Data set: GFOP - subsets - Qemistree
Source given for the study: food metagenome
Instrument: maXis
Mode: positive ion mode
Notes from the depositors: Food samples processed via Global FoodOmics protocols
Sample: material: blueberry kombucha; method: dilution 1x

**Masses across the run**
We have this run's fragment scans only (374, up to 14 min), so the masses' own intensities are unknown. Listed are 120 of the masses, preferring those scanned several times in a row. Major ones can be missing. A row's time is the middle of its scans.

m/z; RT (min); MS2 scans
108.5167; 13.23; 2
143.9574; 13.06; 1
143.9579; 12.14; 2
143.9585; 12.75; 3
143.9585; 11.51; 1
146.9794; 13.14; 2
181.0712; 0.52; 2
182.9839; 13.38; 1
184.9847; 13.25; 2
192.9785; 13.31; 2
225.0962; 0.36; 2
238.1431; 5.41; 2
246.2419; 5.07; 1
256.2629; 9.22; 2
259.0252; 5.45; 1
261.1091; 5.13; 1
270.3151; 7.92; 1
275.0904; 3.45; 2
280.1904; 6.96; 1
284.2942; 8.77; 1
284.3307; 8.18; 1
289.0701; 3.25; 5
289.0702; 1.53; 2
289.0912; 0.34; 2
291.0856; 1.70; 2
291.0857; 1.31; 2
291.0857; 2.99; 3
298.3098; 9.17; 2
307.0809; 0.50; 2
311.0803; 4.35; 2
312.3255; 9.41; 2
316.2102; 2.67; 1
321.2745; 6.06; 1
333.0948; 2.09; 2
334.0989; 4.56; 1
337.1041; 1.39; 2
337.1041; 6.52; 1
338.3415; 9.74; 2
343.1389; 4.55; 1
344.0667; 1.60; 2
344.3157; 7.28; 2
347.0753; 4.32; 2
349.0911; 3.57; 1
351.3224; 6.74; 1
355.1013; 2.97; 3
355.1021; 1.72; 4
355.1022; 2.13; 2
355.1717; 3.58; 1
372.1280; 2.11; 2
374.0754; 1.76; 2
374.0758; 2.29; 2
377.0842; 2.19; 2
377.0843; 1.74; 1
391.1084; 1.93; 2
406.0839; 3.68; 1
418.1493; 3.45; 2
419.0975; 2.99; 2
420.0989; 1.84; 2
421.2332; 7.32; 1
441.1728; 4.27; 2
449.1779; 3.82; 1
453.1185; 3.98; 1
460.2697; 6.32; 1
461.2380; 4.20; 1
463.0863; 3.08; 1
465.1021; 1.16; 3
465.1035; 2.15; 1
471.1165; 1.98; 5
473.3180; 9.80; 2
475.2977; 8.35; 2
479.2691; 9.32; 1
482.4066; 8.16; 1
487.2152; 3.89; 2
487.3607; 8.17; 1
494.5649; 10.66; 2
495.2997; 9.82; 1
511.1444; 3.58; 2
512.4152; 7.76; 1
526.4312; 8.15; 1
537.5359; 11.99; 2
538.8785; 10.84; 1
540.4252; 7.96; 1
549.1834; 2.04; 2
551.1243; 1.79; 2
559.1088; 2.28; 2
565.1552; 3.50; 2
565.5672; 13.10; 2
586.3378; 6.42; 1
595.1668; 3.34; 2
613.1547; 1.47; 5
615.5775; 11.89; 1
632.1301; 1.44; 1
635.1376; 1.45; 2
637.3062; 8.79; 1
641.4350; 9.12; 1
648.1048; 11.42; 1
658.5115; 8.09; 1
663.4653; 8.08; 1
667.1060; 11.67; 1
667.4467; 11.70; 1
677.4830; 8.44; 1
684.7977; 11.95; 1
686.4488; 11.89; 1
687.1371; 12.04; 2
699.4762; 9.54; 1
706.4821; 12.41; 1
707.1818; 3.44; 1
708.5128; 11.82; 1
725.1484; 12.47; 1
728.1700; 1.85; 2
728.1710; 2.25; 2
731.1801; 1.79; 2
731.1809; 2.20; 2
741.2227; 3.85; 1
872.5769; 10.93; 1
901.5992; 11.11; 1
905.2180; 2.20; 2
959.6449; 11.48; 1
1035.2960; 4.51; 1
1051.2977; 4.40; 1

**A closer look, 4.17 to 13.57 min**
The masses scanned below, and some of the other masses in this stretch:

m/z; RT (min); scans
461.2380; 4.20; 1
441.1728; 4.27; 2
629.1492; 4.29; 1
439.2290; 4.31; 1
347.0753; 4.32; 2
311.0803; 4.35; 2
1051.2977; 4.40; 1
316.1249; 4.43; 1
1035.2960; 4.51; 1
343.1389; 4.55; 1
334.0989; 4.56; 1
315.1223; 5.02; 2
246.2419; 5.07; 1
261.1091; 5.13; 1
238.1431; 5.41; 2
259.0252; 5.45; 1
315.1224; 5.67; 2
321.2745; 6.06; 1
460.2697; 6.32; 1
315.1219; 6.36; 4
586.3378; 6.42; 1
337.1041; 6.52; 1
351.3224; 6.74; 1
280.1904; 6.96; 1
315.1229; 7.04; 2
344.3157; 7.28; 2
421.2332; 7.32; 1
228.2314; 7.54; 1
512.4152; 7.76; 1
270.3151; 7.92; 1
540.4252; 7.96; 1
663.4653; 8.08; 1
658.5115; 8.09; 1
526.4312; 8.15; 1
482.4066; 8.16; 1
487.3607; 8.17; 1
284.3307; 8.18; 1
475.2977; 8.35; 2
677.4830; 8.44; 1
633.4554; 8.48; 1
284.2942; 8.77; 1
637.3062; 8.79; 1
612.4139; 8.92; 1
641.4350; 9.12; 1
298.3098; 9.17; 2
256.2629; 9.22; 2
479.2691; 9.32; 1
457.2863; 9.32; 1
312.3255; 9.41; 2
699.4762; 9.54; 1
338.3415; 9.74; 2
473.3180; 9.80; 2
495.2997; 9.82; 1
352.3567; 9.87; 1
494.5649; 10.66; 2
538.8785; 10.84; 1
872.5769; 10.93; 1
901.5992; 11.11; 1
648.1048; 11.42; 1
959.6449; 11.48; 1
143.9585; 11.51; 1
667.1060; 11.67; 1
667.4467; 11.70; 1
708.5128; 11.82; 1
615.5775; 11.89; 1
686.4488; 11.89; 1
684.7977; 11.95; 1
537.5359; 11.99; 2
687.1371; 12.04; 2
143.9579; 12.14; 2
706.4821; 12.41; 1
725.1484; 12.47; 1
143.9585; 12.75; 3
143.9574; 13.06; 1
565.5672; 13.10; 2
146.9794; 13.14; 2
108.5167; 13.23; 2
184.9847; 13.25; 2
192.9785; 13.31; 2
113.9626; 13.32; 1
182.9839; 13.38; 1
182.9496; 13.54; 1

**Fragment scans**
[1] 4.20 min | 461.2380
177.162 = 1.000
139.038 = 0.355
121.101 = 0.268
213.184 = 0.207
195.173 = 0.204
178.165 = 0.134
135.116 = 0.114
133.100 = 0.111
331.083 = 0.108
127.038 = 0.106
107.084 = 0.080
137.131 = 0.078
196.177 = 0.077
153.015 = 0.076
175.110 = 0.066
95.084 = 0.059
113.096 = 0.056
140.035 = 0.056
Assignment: Likely formula C22H36O10 ([M+H]+, ion C22H37O10+). (p = 0.70).
Annotated peaks:
- 95.084 C7H11+
- 107.084 C8H11+
- 113.096 C7H13O+
- 121.101 C9H13+
- 127.038 C6H7O3+
- 133.100 C10H13+
- 135.116 C10H15+
- 137.131 C10H17+
- 139.038 C7H7O3+
- 175.110 C12H15O+
- 177.162 C13H21+
- 195.173 C13H23O+
- 213.184 C13H25O2+

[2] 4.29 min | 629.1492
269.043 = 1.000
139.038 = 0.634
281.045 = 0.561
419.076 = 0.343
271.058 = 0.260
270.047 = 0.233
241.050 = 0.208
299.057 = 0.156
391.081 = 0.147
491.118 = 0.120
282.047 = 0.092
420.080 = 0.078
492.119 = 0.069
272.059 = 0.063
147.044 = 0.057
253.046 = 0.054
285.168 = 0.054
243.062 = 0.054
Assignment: [M+H]+ of C30H28O15; a weak lead is O=C(C=Cc1cc(O)c(O)c2c(=O)c(O)cc(C3Oc4cc(O)cc(O)c4CC3O)cc12)OC1CC(O)(C(=O)O)CC(O)C1O or something close to it. (p = 0.50).
Candidates for C30H28O15 [M+H]+, with the chance of each:
- O=C(C=Cc1cc(O)c(O)c2c(=O)c(O)cc(C3Oc4cc(O)cc(O)c4CC3O)cc12)OC1CC(O)(C(=O)O)CC(O)C1O 21%
- other 79%
Annotated peaks:
- 139.038 C7H7O3+
- 147.044 C9H7O2+
- 243.062 C14H11O4+
- 253.046 C15H9O4+
- 269.043 C15H9O5+
- 271.058 C15H11O5+
- 281.045 C16H9O5+
- 299.057 C9H15O11+
- 391.081 C22H15O7+
- 491.118 C23H23O12+

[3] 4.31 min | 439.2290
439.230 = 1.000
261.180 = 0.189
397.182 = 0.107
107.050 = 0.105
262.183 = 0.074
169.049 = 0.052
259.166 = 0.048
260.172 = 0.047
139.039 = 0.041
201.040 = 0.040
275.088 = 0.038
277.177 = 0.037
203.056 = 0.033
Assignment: Losses from the precursor: C3H6 to 397.182, C6H10O5 to 277.177, C6H12O6 to 259.166. Low-mass fragments fit 107.050 C7H7O+. No formula scored well. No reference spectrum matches.

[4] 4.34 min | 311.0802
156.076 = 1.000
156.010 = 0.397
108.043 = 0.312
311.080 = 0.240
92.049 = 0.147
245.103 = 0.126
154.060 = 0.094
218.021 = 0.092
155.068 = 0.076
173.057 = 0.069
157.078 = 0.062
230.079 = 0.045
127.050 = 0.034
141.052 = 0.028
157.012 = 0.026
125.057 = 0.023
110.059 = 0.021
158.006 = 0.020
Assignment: [M+H]+ of C12H14N4O4S, probably Sulfadimethoxine, COc1cc(NS(=O)(=O)c2ccc(N)cc2)nc(OC)n1. (p = 0.79). Class: Benzene and substituted derivatives.
Candidates for C12H14N4O4S [M+H]+, with the chance of each:
- Sulfadimethoxine, COc1cc(NS(=O)(=O)c2ccc(N)cc2)nc(OC)n1 79%
- sulphamoprine, COc1cc(OC)nc(NS(=O)(=O)c2ccc(N)cc2)n1 9%
- Sulfadoxine, COc1ncnc(NS(=O)(=O)c2ccc(N)cc2)c1OC 5%
- other 7%
Annotated peaks:
- 92.049 C6H6N+ (*c1ccc(N)cc1)
- 108.043 C6H6NO+
- 154.060 C6H8N3O2+ (*Nc1cc(OC)nc(OC)n1)
- 156.010 C6H6NO2S+ (*S(=O)(=O)c1ccc(N)cc1)
- 156.076 C6H10N3O2+ (*Nc1cc(OC)nc(OC)n1)
- 218.021 C6H8N3O4S+ (*S(=O)(=O)Nc1cc(OC)nc(OC)n1)
- 245.103 C12H13N4O2+
- 311.080 C12H15N4O4S+ (precursor)

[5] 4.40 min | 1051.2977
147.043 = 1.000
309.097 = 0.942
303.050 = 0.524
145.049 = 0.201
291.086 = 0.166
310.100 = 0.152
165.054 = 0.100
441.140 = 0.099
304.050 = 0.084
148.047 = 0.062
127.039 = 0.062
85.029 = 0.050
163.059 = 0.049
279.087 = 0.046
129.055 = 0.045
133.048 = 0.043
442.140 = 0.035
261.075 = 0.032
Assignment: Likely formula C47H54O27 ([M+H]+, ion C47H55O27+). (p = 0.97).
Candidates for C47H54O27 [M+H]+, with the chance of each:
- Camelliquercetiside A, CC1OC(OCC2OC(Oc3c(-c4ccc(O)c(O)c4)oc4cc(O)cc(O)c4c3=O)C(OC(=O)C=Cc3ccc(O)cc3)C(OC3OCC(O)C(O)C3O)C2O)C(O)C(OC2OC(CO)C(O)C(O)C2O)C1O 11%
- other 89%
Annotated peaks:
- 85.029 C4H5O2+
- 127.039 C6H7O3+
- 129.055 C6H9O3+
- 133.048 C5H9O4+
- 145.049 C6H9O4+
- 147.043 C9H7O2+
- 163.059 C6H11O5+
- 165.054 C9H9O3+
- 291.086 C15H15O6+
- 303.050 C15H11O7+
- 309.097 C15H17O7+

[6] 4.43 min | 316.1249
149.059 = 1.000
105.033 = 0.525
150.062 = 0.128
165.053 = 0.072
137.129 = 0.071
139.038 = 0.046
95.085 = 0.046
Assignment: [M+H]+ of C18H18O5; best candidate, uncertain: Diethylene glycol dibenzoate, O=C(OCCOCCOC(=O)c1ccccc1)c1ccccc1. The selected precursor is its M+1 isotope peak. (p = 0.61)

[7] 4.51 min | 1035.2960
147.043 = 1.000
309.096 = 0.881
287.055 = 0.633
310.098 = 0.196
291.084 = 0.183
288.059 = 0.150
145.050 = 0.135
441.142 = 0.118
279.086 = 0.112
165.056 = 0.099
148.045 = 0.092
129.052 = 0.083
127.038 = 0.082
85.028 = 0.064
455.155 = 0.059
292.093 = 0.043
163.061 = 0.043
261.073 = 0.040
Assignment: [M+H]+ of C47H54O26; a weak lead is CC1OC(OCC2OC(Oc3c(-c4ccc(O)cc4)oc4cc(O)cc(O)c4c3=O)C(OC(=O)C=Cc3ccc(O)cc3)C(OC3OCC(O)C(O)C3O)C2O)C(O)C(OC2OC(CO)C(O)C(O)C2O)C1O or something close to it. (p = 0.53). Class: Flavonoids.
Candidates for C47H54O26 [M+H]+, with the chance of each:
- CC1OC(OCC2OC(Oc3c(-c4ccc(O)cc4)oc4cc(O)cc(O)c4c3=O)C(OC(=O)C=Cc3ccc(O)cc3)C(OC3OCC(O)C(O)C3O)C2O)C(O)C(OC2OC(CO)C(O)C(O)C2O)C1O 40%
- CC1OC(OCC2OC(Oc3c(-c4ccc(O)cc4)oc4cc(O)cc(O)c4c3=O)C(OC(=O)C=Cc3ccc(O)cc3)C(OC3OC(CO)C(O)C(O)C3O)C2O)C(O)C(OC2OCC(O)C(O)C2O)C1O (in silico) 4%
- other 56%
Annotated peaks:
- 85.028 C4H5O2+
- 127.038 C6H7O3+
- 145.050 C6H9O4+
- 147.043 C9H7O2+
- 261.073 C14H13O5+
- 279.086 C14H15O6+
- 287.055 C15H11O6+
- 291.084 C15H15O6+
- 309.096 C15H17O7+

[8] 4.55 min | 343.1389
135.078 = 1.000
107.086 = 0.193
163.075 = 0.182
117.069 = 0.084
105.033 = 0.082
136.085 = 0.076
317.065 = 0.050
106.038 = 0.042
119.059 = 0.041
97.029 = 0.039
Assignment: Losses from the precursor: C6H12O6 to 163.075. Low-mass fragments fit 107.086 C8H11+. Candidate ion formulas, none certain: C17H19N4O4+ 0.46. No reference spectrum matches.

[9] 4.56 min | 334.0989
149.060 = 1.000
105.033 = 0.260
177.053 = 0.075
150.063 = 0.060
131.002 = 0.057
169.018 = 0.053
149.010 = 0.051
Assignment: No formula scored well. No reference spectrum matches.

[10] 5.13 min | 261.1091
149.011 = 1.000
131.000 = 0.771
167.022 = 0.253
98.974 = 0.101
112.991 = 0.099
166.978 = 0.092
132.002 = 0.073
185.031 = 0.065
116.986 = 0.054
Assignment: Probably not a sample metabolite as such: calcium adduct ion, CaC7H22N2O4Na+. (p = 0.60)

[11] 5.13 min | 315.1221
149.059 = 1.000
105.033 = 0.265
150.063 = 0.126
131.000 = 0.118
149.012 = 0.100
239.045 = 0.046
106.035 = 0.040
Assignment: [M+H]+ of C18H18O5; best candidate, uncertain: Diethylene glycol dibenzoate, O=C(OCCOCCOC(=O)c1ccccc1)c1ccccc1. (p = 0.68).
Candidates for C18H18O5 [M+H]+, with the chance of each:
- Diethylene glycol dibenzoate, O=C(OCCOCCOC(=O)c1ccccc1)c1ccccc1 68%
- other 32%
Annotated peaks:
- 105.033 C7H5O+
- 149.059 C9H9O2+

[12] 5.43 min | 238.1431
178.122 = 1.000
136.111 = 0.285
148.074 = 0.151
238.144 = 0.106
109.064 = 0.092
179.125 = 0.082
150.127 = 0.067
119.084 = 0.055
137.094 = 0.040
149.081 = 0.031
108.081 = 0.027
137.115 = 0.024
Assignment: Likely formula C13H19NO3 ([M+H]+, ion C13H20NO3+). (p = 0.86).
Annotated peaks:
- 109.064 C7H9O+
- 119.084 C9H11+
- 136.111 C9H14N+
- 148.074 C9H10NO+
- 150.127 C10H16N+
- 178.122 C11H16NO+
- 238.144 C13H20NO3+ (precursor)

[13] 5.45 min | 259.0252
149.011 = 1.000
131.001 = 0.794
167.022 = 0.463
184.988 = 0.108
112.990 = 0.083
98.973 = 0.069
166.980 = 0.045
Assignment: Likely metal adduct ion. (p = 0.82)

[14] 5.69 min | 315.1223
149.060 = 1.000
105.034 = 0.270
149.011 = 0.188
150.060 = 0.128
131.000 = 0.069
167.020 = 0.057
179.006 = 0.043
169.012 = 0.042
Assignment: [M+H]+ of C18H18O5; best candidate, uncertain: Diethylene glycol dibenzoate, O=C(OCCOCCOC(=O)c1ccccc1)c1ccccc1. (p = 0.68).
Candidates for C18H18O5 [M+H]+, with the chance of each:
- Diethylene glycol dibenzoate, O=C(OCCOCCOC(=O)c1ccccc1)c1ccccc1 68%
- other 32%
Annotated peaks:
- 105.034 C7H5O+
- 149.060 C9H9O2+
- 169.012 C7H5O5+

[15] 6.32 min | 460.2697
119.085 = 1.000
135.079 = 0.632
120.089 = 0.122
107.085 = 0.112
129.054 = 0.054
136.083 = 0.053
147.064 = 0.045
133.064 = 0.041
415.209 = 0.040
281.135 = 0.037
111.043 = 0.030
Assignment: Ion formula probably C26H38NO6+. This scan alone may not settle the call. (p = 0.78).
Annotated peaks:
- 107.085 C8H11+
- 119.085 C9H11+
- 129.054 C6H9O3+
- 133.064 C9H9O+
- 135.079 C9H11O+
- 147.064 C6H11O4+
- 415.209 C24H31O6+

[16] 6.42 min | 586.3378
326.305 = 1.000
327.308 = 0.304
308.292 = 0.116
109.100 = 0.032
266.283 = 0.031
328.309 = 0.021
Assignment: A weak lead: PI-Cer 20:0;O2, C26H52NO11P, [M+H]+. (p = 0.92).
Annotated peaks:
- 308.292 C20H38NO+
- 326.305 C20H40NO2+

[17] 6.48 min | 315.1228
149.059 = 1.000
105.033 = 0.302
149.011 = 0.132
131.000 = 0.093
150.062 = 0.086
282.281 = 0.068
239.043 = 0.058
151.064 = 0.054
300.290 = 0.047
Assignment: [M+H]+ of C18H18O5; best candidate, uncertain: Diethylene glycol dibenzoate, O=C(OCCOCCOC(=O)c1ccccc1)c1ccccc1. (p = 0.68).
Candidates for C18H18O5 [M+H]+, with the chance of each:
- Diethylene glycol dibenzoate, O=C(OCCOCCOC(=O)c1ccccc1)c1ccccc1 68%
- other 32%
Annotated peaks:
- 105.033 C7H5O+
- 149.059 C9H9O2+

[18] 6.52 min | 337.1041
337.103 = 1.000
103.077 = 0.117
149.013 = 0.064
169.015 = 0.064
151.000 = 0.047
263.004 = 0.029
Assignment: The ion is C18H18NaO5+. Another ion of the same compound would help confirm this.

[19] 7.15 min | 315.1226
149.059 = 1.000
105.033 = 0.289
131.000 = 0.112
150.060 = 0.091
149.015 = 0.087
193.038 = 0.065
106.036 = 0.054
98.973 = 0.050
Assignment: [M+H]+ of C18H18O5; best candidate, uncertain: Diethylene glycol dibenzoate, O=C(OCCOCCOC(=O)c1ccccc1)c1ccccc1. (p = 0.68).
Candidates for C18H18O5 [M+H]+, with the chance of each:
- Diethylene glycol dibenzoate, O=C(OCCOCCOC(=O)c1ccccc1)c1ccccc1 68%
- other 32%
Annotated peaks:
- 105.033 C7H5O+
- 149.059 C9H9O2+

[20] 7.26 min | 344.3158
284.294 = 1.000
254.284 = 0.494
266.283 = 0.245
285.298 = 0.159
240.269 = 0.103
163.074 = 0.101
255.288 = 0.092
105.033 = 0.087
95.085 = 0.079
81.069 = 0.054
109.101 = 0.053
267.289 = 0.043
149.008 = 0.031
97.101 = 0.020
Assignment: A weak lead: Cer 20:0;O2, C20H41NO3, [M+H]+. (p = 0.62).
Annotated peaks:
- 81.069 C6H9+
- 95.085 C7H11+
- 109.101 C8H13+
- 240.269 C16H34N+
- 254.284 C17H36N+
- 266.283 C18H36N+
- 284.294 C18H38NO+

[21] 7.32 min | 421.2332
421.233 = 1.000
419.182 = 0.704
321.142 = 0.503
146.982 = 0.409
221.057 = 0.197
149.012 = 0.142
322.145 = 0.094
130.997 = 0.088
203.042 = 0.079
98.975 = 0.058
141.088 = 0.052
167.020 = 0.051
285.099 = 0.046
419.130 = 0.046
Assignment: C18H39O7P, seen as [M+Na]+; assigned to Tri(butoxyethyl)phosphate, CCCCOCCOP(=O)(OCCOCCCC)OCCOCCCC. (p = 0.91). Class: Organic phosphoric acids and derivatives.
Candidates for C18H39O7P [M+Na]+, with the chance of each:
- Tri(butoxyethyl)phosphate, CCCCOCCOP(=O)(OCCOCCCC)OCCOCCCC 91%
- other 9%
Annotated peaks:
- 141.088 C6H14NaO2+
- 203.042 C6H13NaO4P+
- 321.142 C12H27NaO6P+
- 421.233 C18H39NaO7P+ (precursor)

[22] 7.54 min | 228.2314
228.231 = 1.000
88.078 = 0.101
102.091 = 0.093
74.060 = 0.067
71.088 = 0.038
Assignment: The ion is C14H30NO+. (p = 1.00). Class: Fatty Acyls.
Annotated peaks:
- 74.060 C3H8NO+
- 102.091 C5H12NO+
- 228.231 C14H30NO+ (precursor)

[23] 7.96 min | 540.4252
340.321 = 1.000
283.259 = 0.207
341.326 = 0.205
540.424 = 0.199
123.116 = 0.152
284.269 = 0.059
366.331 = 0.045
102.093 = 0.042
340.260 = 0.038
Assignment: Likely formula C31H57NO6 ([M+H]+, ion C31H58NO6+). (p = 0.81). Class: Fatty Acyls.
Candidates for C31H57NO6 [M+H]+, with the chance of each:
- CCCCCCCCCCCCCCCC(=O)OCCN1C(C)(C)CC(OC(=O)CCC(=O)O)CC1(C)C (in silico) 23%
- other 77%
Annotated peaks:
- 123.116 C9H15+
- 340.321 C21H42NO2+
- 540.424 C31H58NO6+ (precursor)

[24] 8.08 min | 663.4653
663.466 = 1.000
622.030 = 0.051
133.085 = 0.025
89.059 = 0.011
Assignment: Ion formula probably C33H68NaO11+. Another ion of the same compound would help confirm this.

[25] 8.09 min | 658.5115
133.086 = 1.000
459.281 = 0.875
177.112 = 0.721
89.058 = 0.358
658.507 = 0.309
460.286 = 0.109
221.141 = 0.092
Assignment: Ion formula probably C33H72NO11+. (p = 0.78).
Candidates for C33H68O11 [M+NH4]+, with the chance of each:
- C13-Alcohol-10-ethoxylate, CCCCCCCCCCCCCOCCOCCOCCOCCOCCOCCOCCOCCOCCOCCO 19%
- CCCCCCCCCCCC(C)OCCOCCOCCOCCOCCOCCOCCOCCOCCOCCO 6%
- other 75%
Annotated peaks:
- 89.058 C4H9O2+
- 133.086 C6H13O3+
- 177.112 C8H17O4+
- 658.507 C33H72NO11+ (precursor)

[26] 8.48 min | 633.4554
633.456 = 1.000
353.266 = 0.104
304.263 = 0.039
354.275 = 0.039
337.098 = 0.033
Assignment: Ion formula probably C32H66NaO10+. Another ion of the same compound would help confirm this.

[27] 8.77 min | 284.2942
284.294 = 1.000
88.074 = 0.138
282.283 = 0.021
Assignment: The ion is C18H38NO+. (p = 1.00).
Annotated peaks:
- 88.074 C4H10NO+
- 284.294 C18H38NO+ (precursor)

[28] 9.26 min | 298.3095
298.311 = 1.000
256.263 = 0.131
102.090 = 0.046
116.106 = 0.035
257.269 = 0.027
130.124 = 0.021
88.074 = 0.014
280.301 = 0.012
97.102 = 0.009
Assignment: [M+H]+ of C19H39NO; a weak lead is N-ethylheptadecanamide, CCCCCCCCCCCCCCCCC(=O)NCC or something close to it. (p = 0.51). Class: Fatty Acyls.
Annotated peaks:
- 88.074 C4H10NO+
- 97.102 C7H13+
- 102.090 C5H12NO+
- 116.106 C6H14NO+
- 256.263 C16H34NO+
- 298.311 C19H40NO+ (precursor)

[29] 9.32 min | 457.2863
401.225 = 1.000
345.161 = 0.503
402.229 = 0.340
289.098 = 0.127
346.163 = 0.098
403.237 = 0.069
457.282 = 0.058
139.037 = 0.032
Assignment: Ion formula probably C28H42O3P+.

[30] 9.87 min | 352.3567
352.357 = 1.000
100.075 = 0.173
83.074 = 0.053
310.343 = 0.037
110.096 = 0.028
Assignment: Ion formula probably C23H46NO+. (p = 0.51).
Annotated peaks:
- 100.075 C5H10NO+
- 110.096 C7H12N+
- 310.343 C21H44N+
- 352.357 C23H46NO+ (precursor)

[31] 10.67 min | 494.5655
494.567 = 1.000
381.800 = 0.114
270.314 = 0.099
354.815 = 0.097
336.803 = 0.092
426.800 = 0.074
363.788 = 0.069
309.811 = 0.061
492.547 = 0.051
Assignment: Likely inorganic or metal-containing ion. (p = 0.80)

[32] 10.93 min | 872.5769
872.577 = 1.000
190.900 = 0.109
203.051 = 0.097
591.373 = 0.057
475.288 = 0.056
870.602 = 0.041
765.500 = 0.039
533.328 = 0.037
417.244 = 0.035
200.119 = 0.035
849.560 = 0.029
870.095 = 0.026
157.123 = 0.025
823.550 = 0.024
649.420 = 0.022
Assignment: Ion formula probably C50H83NO9P+. This scan alone may not settle the call.

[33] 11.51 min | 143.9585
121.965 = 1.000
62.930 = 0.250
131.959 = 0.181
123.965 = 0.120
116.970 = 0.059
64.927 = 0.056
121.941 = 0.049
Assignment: Likely inorganic or metal-containing ion. (p = 0.80)

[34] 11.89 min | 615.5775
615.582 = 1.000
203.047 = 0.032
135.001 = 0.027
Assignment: Likely inorganic or metal-containing ion. This scan alone may not settle the call. (p = 0.77)

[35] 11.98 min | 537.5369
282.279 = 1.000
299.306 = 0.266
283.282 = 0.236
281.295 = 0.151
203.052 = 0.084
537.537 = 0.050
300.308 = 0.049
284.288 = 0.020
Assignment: [M+H]+ of C34H68N2O2; a weak lead is N-[2-(hexadecanoylamino)ethyl]hexadecanamide, CCCCCCCCCCCCCCCC(=O)NCCNC(=O)CCCCCCCCCCCCCCC or something close to it. (p = 0.68).
Annotated peaks:
- 281.295 C18H37N2+
- 282.279 C18H36NO+
- 299.306 C18H39N2O+
- 537.537 C34H69N2O2+ (precursor)

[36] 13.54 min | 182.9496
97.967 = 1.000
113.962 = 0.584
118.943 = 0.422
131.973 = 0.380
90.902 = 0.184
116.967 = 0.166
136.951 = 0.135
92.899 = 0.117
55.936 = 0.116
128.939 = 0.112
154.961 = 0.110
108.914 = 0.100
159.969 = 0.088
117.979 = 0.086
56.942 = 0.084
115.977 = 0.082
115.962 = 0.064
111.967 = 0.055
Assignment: Likely inorganic or metal-containing ion. (p = 0.80)

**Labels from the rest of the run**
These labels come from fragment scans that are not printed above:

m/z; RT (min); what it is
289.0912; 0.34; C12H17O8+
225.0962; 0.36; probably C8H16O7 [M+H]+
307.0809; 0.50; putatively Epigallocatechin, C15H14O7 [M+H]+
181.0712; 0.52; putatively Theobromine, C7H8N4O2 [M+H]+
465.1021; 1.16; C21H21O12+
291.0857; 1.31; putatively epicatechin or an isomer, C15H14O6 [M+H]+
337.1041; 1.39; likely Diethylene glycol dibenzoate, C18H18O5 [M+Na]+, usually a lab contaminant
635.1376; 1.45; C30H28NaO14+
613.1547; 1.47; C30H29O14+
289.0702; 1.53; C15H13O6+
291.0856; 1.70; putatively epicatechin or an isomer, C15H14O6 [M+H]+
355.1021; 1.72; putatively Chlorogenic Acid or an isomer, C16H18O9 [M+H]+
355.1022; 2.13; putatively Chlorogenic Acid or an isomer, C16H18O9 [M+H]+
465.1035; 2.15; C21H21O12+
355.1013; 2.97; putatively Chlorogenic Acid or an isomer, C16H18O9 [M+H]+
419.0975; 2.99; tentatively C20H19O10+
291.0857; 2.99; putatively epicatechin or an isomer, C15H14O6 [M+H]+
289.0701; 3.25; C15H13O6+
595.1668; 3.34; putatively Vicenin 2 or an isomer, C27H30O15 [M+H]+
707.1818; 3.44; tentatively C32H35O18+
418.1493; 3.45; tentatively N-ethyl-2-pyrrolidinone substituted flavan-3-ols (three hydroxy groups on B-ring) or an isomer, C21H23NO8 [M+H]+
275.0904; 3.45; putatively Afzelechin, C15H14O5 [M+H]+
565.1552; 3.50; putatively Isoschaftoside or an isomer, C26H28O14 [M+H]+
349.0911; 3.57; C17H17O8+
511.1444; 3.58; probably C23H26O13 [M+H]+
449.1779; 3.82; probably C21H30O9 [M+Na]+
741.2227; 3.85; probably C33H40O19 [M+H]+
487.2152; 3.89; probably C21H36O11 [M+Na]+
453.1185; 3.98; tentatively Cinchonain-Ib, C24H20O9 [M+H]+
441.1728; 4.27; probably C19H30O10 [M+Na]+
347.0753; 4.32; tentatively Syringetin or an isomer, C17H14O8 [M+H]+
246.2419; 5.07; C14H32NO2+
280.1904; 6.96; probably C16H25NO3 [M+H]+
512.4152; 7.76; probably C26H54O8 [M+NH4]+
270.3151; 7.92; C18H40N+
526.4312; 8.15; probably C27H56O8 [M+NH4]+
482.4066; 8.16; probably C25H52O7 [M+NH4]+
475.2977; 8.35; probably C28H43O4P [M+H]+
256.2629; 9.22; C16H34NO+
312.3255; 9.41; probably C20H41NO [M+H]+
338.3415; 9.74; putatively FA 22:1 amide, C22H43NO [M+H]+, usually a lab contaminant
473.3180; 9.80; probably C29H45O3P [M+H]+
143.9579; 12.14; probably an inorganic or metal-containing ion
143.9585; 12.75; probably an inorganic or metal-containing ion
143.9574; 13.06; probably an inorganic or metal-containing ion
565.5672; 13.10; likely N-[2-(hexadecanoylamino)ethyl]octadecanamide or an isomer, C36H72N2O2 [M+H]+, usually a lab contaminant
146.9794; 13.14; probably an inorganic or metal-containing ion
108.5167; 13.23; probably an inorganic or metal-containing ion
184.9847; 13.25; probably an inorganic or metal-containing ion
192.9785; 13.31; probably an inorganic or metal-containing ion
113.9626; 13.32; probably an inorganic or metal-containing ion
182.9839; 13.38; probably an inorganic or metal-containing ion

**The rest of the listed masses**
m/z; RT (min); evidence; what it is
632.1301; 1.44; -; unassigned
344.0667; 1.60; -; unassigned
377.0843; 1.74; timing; probably [M+Na]+ of the molecule that gives 355.1021 (putatively Chlorogenic Acid or an isomer)
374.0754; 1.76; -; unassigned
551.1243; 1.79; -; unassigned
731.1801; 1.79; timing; probably [2M+Na]+ of the molecule that gives 355.1021 (putatively Chlorogenic Acid or an isomer)
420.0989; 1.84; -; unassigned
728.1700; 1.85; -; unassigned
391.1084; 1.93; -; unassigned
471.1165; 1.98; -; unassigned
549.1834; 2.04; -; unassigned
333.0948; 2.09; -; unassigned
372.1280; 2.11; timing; probably [M+NH4]+ of the molecule that gives 355.1022 (putatively Chlorogenic Acid or an isomer)
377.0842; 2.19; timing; probably [M+Na]+ of the molecule that gives 355.1022 (putatively Chlorogenic Acid or an isomer)
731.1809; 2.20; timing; probably [2M+Na]+ of the molecule that gives 355.1022 (putatively Chlorogenic Acid or an isomer)
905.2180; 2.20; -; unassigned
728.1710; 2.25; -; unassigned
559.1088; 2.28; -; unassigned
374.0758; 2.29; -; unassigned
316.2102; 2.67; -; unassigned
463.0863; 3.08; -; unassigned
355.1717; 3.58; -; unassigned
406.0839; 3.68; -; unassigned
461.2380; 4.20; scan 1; probably C22H36O10 [M+H]+
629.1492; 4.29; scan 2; tentatively O=C(C=Cc1cc(O)c(O)c2c(=O)c(O)cc(C3Oc4cc(O)cc(O)c4CC3O)cc12)OC1CC(O)(C(=O)O)CC(O)C1O or an isomer, C30H28O15 [M+H]+
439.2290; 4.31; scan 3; unassigned
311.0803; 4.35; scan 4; likely Sulfadimethoxine, C12H14N4O4S [M+H]+, often an added standard
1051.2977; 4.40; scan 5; probably C47H54O27 [M+H]+
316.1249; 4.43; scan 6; perhaps an isotope peak of C18H19O5+
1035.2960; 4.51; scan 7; tentatively CC1OC(OCC2OC(Oc3c(-c4ccc(O)cc4)oc4cc(O)cc(O)c4c3=O)C(OC(=O)C=Cc3ccc(O)cc3)C(OC3OCC(O)C(O)C3O)C2O)C(O)C(OC2OC(CO)C(O)C(O)C2O)C1O or an isomer, C47H54O26 [M+H]+
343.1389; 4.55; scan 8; unassigned
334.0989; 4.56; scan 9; unassigned
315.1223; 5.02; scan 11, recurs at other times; tentatively Diethylene glycol dibenzoate, C18H18O5 [M+H]+, usually a lab contaminant (perhaps background, or a peak's tail)
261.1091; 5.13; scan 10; probably a calcium adduct ion
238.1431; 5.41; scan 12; probably C13H19NO3 [M+H]+
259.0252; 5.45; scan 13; probably a metal adduct ion
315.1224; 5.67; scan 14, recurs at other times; tentatively Diethylene glycol dibenzoate, C18H18O5 [M+H]+, usually a lab contaminant (perhaps background, or a peak's tail)
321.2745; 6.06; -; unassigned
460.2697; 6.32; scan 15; tentatively C26H38NO6+
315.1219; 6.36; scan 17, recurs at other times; tentatively Diethylene glycol dibenzoate, C18H18O5 [M+H]+, usually a lab contaminant (perhaps background, or a peak's tail)
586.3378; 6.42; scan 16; tentatively PI-Cer 20:0;O2, C26H52NO11P [M+H]+
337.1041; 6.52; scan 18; probably C18H18NaO5+
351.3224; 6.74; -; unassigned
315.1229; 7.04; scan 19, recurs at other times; tentatively Diethylene glycol dibenzoate, C18H18O5 [M+H]+, usually a lab contaminant (perhaps background, or a peak's tail)
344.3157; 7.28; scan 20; tentatively Cer 20:0;O2, C20H41NO3 [M+H]+
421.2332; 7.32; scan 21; Tri(butoxyethyl)phosphate, C18H39O7P [M+Na]+, usually a lab contaminant
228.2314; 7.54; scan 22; C14H30NO+
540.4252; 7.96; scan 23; probably C31H57NO6 [M+H]+
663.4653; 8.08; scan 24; tentatively C33H68NaO11+
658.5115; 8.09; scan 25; tentatively C33H72NO11+
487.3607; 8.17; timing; probably [M+Na]+ of the molecule that gives 482.4066 (C25H52O7)
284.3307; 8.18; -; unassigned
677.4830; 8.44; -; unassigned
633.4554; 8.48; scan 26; tentatively C32H66NaO10+
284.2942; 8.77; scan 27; C18H38NO+
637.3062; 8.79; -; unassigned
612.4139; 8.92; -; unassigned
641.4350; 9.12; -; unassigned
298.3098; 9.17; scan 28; tentatively N-ethylheptadecanamide or an isomer, C19H39NO [M+H]+, usually a lab contaminant
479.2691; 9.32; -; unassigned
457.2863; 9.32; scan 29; tentatively C28H42O3P+
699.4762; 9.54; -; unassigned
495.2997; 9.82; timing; probably [M+Na]+ of the molecule that gives 473.3180 (C29H45O3P)
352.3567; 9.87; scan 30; tentatively C23H46NO+
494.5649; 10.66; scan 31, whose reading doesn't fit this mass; unassigned
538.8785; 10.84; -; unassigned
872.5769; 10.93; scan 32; tentatively C50H83NO9P+
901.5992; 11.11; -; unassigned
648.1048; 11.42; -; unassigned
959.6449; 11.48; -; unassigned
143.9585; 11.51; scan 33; probably an inorganic or metal-containing ion
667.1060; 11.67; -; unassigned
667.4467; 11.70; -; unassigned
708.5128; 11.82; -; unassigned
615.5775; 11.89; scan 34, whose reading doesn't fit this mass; unassigned
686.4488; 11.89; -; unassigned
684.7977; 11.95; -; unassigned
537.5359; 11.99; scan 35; tentatively N-[2-(hexadecanoylamino)ethyl]hexadecanamide or an isomer, C34H68N2O2 [M+H]+, usually a lab contaminant
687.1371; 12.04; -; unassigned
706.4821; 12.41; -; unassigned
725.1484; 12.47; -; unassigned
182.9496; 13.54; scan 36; probably an inorganic or metal-containing ion

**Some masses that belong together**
- At 1.72 min, 3 masses probably come from one molecule, putatively Chlorogenic Acid or an isomer (C16H18O9): 355.1021 [M+H]+, 377.0843 [M+Na]+ and 731.1801 [2M+Na]+.
- At 2.13 min, 4 masses probably come from one molecule, putatively Chlorogenic Acid or an isomer (C16H18O9): 355.1022 [M+H]+, 377.0842 [M+Na]+, 372.1280 [M+NH4]+ and 731.1809 [2M+Na]+.
- At 8.16 min, 2 masses probably come from one molecule, C25H52O7: 482.4066 [M+NH4]+ and 487.3607 [M+Na]+.
- At 9.80 min, 2 masses probably come from one molecule, C29H45O3P: 473.3180 [M+H]+ and 495.2997 [M+Na]+.